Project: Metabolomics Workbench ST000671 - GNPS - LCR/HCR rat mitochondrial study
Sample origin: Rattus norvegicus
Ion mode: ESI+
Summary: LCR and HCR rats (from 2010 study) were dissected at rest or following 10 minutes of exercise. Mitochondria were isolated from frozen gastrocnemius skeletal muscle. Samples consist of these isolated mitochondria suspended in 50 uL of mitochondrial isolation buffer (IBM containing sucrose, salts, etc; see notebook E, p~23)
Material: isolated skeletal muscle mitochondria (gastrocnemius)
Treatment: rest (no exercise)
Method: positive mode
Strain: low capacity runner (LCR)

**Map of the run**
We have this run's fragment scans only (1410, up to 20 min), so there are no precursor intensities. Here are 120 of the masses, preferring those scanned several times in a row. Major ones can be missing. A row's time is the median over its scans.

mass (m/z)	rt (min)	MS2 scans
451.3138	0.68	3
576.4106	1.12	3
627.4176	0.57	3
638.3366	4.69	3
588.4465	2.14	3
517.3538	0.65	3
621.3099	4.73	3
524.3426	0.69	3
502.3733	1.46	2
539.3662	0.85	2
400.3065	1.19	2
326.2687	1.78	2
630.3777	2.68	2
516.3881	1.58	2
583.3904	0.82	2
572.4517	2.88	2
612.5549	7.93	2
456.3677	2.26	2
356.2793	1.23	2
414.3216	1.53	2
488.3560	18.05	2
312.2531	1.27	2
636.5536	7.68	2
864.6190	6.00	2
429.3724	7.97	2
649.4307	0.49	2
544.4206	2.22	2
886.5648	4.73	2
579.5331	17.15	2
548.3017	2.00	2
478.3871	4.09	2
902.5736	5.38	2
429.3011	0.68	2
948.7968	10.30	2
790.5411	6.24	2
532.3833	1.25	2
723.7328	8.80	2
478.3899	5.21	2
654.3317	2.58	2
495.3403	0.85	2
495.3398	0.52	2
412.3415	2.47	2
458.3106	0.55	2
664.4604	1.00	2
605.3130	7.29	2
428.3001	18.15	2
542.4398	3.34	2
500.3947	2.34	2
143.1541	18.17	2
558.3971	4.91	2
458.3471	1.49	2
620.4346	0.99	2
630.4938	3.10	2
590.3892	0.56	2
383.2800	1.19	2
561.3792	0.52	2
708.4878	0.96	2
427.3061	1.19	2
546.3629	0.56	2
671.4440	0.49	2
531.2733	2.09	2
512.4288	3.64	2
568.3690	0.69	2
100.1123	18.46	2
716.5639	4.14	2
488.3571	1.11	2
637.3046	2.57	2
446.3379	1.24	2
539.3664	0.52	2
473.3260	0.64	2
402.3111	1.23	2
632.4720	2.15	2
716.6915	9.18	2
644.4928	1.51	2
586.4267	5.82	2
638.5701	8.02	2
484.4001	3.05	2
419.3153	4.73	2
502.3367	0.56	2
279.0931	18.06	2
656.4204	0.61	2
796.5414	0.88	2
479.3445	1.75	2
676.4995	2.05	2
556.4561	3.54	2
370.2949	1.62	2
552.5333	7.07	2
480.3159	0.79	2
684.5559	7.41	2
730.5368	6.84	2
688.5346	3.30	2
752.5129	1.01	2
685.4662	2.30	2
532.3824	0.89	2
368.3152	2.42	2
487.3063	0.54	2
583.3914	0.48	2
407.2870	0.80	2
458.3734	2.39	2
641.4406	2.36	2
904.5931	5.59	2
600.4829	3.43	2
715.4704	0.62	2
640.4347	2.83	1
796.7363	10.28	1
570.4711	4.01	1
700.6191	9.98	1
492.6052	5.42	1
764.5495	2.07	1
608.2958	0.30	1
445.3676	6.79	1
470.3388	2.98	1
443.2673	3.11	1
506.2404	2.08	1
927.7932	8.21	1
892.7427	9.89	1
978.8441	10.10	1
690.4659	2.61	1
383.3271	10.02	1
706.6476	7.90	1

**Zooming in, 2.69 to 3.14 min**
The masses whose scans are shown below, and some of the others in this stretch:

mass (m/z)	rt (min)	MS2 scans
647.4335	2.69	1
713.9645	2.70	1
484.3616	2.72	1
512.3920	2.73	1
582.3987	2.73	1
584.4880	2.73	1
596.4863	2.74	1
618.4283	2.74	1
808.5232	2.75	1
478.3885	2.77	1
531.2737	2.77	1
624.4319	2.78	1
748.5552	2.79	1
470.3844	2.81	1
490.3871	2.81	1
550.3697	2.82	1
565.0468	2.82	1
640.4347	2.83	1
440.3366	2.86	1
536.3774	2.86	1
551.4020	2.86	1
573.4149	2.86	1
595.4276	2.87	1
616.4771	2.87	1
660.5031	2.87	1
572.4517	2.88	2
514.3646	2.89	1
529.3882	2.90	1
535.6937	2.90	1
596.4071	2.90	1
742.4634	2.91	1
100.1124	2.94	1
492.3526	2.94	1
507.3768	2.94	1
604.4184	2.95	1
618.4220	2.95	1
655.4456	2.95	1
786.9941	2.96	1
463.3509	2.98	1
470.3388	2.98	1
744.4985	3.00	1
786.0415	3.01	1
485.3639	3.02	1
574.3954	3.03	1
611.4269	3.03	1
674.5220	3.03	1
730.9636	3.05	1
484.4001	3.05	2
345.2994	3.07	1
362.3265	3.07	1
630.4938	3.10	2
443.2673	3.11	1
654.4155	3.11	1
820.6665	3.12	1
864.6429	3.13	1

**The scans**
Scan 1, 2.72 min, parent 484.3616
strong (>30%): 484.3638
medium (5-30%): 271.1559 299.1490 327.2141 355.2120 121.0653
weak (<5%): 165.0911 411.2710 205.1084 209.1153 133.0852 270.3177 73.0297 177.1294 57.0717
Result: Tentative formulas, best first: C27H50NO6+ 0.73. If C27H50NO6+: assigned ions: 411.2710 C23H39O6+, 355.2120 C19H31O6+, 327.2141 C18H31O5+, 299.1490 C15H23O6+, 271.1559 C14H23O5+, 205.1084 C9H17O5+, 165.0911 C10H13O2+, 121.0653 C8H9O+. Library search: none.

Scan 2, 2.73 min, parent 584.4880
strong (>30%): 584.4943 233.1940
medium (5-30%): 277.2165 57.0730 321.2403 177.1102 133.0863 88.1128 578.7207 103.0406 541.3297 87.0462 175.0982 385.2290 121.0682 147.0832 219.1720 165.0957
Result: Fragments with one fitting formula: 88.1128 C5H14N+. Formula: undetermined. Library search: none.

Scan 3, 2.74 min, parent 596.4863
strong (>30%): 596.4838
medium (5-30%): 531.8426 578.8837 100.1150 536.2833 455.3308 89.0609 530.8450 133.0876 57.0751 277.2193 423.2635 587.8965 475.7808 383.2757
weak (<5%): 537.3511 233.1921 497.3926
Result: Tentative composition C35H66NO6+. This spectrum alone may not be enough to confirm it.

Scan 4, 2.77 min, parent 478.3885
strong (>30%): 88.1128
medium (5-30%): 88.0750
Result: Tentative composition C29H52NO4+.
Fragment ions:
  88.0750 C4H10NO+
  88.1128 C5H14N+

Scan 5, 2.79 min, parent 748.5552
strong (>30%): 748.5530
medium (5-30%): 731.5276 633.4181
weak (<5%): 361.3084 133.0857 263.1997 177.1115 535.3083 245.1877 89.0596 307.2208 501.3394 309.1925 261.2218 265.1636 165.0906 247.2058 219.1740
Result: Mass differences fit NH3 to 731.5276. Tentative formulas, best first: C40H78NO11+ 0.76. If C40H78NO11+: peaks explained: 731.5276 C40H75O11+, 633.4181 C33H61O11+, 535.3083 C26H47O11+, 501.3394 C27H49O8+, 361.3084 C24H41O2+, 309.1925 C14H29O7+, 265.1636 C12H25O6+, 263.1997 C17H27O2+, 261.2218 C18H29O+. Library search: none.

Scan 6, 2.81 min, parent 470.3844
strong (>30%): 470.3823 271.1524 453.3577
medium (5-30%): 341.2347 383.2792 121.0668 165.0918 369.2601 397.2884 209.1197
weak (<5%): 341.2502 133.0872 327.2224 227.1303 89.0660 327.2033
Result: Tentative composition C27H52NO5+.
Fragment ions:
  165.0918 C10H13O2+
  271.1524 C14H23O5+
  341.2347 C19H33O5+
  383.2792 C22H39O5+
  453.3577 C27H49O5+
  470.3823 C27H52NO5+ precursor

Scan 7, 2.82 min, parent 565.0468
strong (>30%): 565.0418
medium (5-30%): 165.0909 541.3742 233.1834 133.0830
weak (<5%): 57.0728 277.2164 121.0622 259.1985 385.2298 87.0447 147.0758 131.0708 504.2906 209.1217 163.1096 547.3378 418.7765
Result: Fragments with one fitting formula: 147.0758 C5H11N2O3+, 131.0708 C6H11O3+, 87.0447 C4H7O2+. Formula: undetermined. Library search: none.

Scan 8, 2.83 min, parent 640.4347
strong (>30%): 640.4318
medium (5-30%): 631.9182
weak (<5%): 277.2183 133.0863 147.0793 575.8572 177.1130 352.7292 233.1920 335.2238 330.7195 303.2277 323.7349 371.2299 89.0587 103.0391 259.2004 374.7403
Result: Fragments with one fitting formula: 103.0391 C4H7O3+, 89.0587 C4H9O2+. Formula: undetermined. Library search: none.

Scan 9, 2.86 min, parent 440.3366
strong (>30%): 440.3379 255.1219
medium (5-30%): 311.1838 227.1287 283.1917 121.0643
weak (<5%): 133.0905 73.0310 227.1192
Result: Tentative formulas, best first: C25H46NO5+ 0.81. If C25H46NO5+: fragments: 311.1838 C17H27O5+, 283.1917 C16H27O4+, 255.1219 C13H19O5+, 227.1287 C12H19O4+, 121.0643 C8H9O+. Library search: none.

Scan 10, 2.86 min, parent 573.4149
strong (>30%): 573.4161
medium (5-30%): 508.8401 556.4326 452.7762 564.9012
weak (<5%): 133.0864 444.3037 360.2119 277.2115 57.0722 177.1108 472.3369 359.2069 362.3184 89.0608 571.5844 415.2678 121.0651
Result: Fragments with one fitting formula: 89.0608 C4H9O2+. Formula: undetermined. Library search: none.

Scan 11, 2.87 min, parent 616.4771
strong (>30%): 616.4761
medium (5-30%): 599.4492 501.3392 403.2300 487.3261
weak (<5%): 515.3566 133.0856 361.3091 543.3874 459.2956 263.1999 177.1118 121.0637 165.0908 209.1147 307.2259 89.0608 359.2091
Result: C34H66NO8+; most likely C34H62O8 as [M+NH4]+. No structure assigned. Likely class: Benzene and substituted derivatives.
Fragment ions:
  121.0637 C8H9O+
  165.0908 C10H13O2+
  263.1999 C17H27O2+
  307.2259 C19H31O3+
  403.2300 C20H35O8+
  459.2956 C24H43O8+
  487.3261 C26H47O8+
  501.3392 C27H49O8+
  515.3566 C28H51O8+
  543.3874 C30H55O8+
  599.4492 C34H63O8+
  616.4761 C34H66NO8+ precursor

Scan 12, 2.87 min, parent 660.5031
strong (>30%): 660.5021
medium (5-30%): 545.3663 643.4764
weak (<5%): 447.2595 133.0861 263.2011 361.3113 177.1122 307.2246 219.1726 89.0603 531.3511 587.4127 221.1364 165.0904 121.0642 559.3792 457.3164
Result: C36H70NO9+; most likely C36H66O9 as [M+NH4]+. No structure assigned.
Fragment ions:
  121.0642 C8H9O+
  165.0904 C10H13O2+
  219.1726 C15H23O+
  263.2011 C17H27O2+
  307.2246 C19H31O3+
  361.3113 C24H41O2+
  447.2595 C22H39O9+
  457.3164 C25H45O7+
  531.3511 C28H51O9+
  545.3663 C29H53O9+
  587.4127 C32H59O9+
  643.4764 C36H67O9+
  660.5021 C36H70NO9+ precursor

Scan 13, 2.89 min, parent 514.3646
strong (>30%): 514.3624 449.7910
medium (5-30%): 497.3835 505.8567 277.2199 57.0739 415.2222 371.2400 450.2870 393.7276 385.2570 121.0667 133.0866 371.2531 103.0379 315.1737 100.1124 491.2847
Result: Fragments with one fitting formula: 133.0866 C6H13O3+, 103.0379 C4H7O3+, 100.1124 C6H14N+. Formula: undetermined. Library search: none.

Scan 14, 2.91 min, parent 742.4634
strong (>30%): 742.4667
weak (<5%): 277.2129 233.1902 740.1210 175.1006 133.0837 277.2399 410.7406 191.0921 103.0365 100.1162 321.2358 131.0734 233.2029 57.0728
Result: Tentative composition C39H69NO10P+. This scan alone may not settle the call.

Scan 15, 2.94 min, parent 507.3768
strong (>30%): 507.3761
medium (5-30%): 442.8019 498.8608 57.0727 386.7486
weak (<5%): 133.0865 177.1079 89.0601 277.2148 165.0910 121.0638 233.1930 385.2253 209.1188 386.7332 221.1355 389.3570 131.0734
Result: Fragments with one fitting formula: 133.0865 C6H13O3+, 89.0601 C4H9O2+. Formula: undetermined. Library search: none.

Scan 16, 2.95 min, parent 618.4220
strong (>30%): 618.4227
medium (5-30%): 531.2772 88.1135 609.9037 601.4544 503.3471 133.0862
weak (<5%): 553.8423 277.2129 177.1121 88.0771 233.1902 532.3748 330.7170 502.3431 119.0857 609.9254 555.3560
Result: Fragments with one fitting formula: 119.0857 C9H11+. Formula: undetermined. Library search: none.

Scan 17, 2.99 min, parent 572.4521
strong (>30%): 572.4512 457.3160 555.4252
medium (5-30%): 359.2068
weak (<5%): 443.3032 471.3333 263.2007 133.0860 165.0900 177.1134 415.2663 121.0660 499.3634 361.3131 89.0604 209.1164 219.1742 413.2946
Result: C32H62NO7+; most likely C32H58O7 as [M+NH4]+. No structure assigned. Likely class: Benzene and substituted derivatives.
Fragment ions:
  121.0660 C8H9O+
  165.0900 C10H13O2+
  209.1164 C12H17O3+
  263.2007 C17H27O2+
  359.2068 C18H31O7+
  415.2663 C22H39O7+
  443.3032 C24H43O7+
  457.3160 C25H45O7+
  471.3333 C26H47O7+
  499.3634 C28H51O7+
  555.4252 C32H59O7+
  572.4512 C32H62NO7+ precursor
Possible structures for C32H58O7 [M+NH4]+ (probability):
  CCCCCCOCCOCCOCCOCCOCCOCCOc1ccc(C(C)(C)CC(C)(C)C)cc1 (in silico): 18%
  other: 82%

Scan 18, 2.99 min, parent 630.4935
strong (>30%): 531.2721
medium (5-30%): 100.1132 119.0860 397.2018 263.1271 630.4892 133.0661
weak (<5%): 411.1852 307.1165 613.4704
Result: Tentative composition C35H68NO8+. This scan alone may not settle the call.

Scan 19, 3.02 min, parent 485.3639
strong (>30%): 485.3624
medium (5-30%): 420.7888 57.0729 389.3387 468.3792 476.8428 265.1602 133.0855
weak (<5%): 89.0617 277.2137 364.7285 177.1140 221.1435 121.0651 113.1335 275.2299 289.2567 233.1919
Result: Fragments with one fitting formula: 113.1335 C8H17+. Formula: undetermined. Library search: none.

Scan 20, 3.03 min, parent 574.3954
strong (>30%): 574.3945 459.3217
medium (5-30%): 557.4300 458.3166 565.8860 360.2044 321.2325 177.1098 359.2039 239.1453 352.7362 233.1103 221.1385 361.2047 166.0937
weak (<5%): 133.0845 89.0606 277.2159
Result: Fragments with one fitting formula: 89.0606 C4H9O2+. Formula: undetermined. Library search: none.

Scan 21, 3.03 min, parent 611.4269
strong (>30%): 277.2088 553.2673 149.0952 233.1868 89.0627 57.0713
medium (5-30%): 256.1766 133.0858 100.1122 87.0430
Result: Fragments with one fitting formula: 100.1122 C6H14N+, 87.0430 C4H7O2+. Formula: undetermined. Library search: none.

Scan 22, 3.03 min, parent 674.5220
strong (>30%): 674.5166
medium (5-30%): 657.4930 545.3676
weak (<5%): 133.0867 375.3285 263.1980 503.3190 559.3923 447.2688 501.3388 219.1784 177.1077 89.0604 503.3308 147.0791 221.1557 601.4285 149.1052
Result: C37H72NO9+; most likely C37H68O9 as [M+NH4]+. No structure assigned. This scan alone may not settle the call.
Fragment ions:
  147.0791 C10H11O+
  501.3388 C27H49O8+
  503.3190 C26H47O9+
  545.3676 C29H53O9+
  657.4930 C37H69O9+
  674.5166 C37H72NO9+ precursor

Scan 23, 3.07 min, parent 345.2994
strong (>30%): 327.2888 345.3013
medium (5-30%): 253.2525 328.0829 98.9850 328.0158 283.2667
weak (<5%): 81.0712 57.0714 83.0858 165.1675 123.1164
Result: A weak lead: MG 17:0, C20H40O4, [M+H]+. This scan alone may not settle the call.
Fragment ions:
  253.2525 C17H33O+
  327.2888 C20H39O3+
  345.3013 C20H41O4+ precursor

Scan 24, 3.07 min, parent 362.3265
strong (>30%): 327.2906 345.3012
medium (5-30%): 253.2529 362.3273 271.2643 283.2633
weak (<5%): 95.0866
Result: Appears at about the same time as scan 23, and the two masses fit one molecule, C20H40O4, as [M+H]+ there and [M+NH4]+ here. Likely the lipid MG 17:0 (C20H40O4, [M+NH4]+).
Fragment ions:
  253.2529 C17H33O+
  271.2643 C17H35O2+
  283.2633 C18H35O2+
  327.2906 C20H39O3+
  345.3012 C20H41O4+
  362.3273 C20H44NO4+ precursor

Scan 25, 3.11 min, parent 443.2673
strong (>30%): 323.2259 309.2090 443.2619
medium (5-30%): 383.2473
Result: Mass differences fit C2H4O2 to 383.2473. Tentative formulas, best first: C21H39N4O4S+ 0.13. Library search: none.

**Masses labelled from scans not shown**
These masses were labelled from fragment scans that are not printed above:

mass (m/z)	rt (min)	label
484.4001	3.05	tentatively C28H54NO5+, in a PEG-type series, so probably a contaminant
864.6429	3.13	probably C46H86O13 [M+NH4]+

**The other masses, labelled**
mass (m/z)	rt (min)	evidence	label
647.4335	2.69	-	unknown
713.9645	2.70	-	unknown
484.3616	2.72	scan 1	unknown
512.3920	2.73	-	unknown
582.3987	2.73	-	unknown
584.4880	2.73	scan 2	unknown
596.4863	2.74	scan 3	tentatively C35H66NO6+
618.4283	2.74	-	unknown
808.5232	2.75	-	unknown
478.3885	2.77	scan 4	tentatively C29H52NO4+
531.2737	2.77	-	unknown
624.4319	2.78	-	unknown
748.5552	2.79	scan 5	unknown
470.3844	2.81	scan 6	tentatively C27H52NO5+, in a PEG-type series, so probably a contaminant
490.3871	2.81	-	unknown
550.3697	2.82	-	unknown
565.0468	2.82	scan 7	unknown
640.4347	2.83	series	probably an ethoxylated polymer, one of a series with steps of C2H4O
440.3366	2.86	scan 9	unknown
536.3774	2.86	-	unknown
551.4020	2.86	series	probably an ethoxylated polymer, one of a series with steps of C2H4O
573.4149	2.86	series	probably an ethoxylated polymer, one of a series with steps of C2H4O
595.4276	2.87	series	probably an ethoxylated polymer, one of a series with steps of C2H4O
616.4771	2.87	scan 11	probably C34H62O8 [M+NH4]+, in a PEG-type series, so probably a contaminant
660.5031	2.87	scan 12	probably C36H66O9 [M+NH4]+, in a PEG-type series, so probably a contaminant
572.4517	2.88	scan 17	probably C32H58O7 [M+NH4]+, in a PEG-type series, so probably a contaminant
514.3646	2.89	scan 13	unknown
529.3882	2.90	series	probably an ethoxylated polymer, one of a series with steps of C2H4O
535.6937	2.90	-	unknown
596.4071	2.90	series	probably an ethoxylated polymer, one of a series with steps of C2H4O
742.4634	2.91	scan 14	tentatively C39H69NO10P+
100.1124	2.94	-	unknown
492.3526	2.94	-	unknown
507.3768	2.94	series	probably an ethoxylated polymer, one of a series with steps of C2H4O
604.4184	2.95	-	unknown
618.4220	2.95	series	probably an ethoxylated polymer, one of a series with steps of C2H4O
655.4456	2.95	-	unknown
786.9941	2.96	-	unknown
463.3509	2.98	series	probably an ethoxylated polymer, one of a series with steps of C2H4O
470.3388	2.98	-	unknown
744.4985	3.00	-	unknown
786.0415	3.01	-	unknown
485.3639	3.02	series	probably an ethoxylated polymer, one of a series with steps of C2H4O
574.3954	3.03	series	probably an ethoxylated polymer, one of a series with steps of C2H4O
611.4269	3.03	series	probably an ethoxylated polymer, one of a series with steps of C2H4O
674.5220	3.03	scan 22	probably C37H68O9 [M+NH4]+, in a PEG-type series, so probably a contaminant
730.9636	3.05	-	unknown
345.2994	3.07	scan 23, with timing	probably [M+H]+ of the molecule that gives 362.3265 (likely MG 17:0)
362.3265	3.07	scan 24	likely MG 17:0, C20H40O4 [M+NH4]+
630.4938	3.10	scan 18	tentatively C35H68NO8+, in a PEG-type series, so probably a contaminant
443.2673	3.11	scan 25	unknown
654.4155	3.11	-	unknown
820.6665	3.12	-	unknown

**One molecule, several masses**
- At 3.07 min, 2 masses probably come from one molecule, likely MG 17:0 (C20H40O4): 362.3265 [M+NH4]+ and 345.2994 [M+H]+.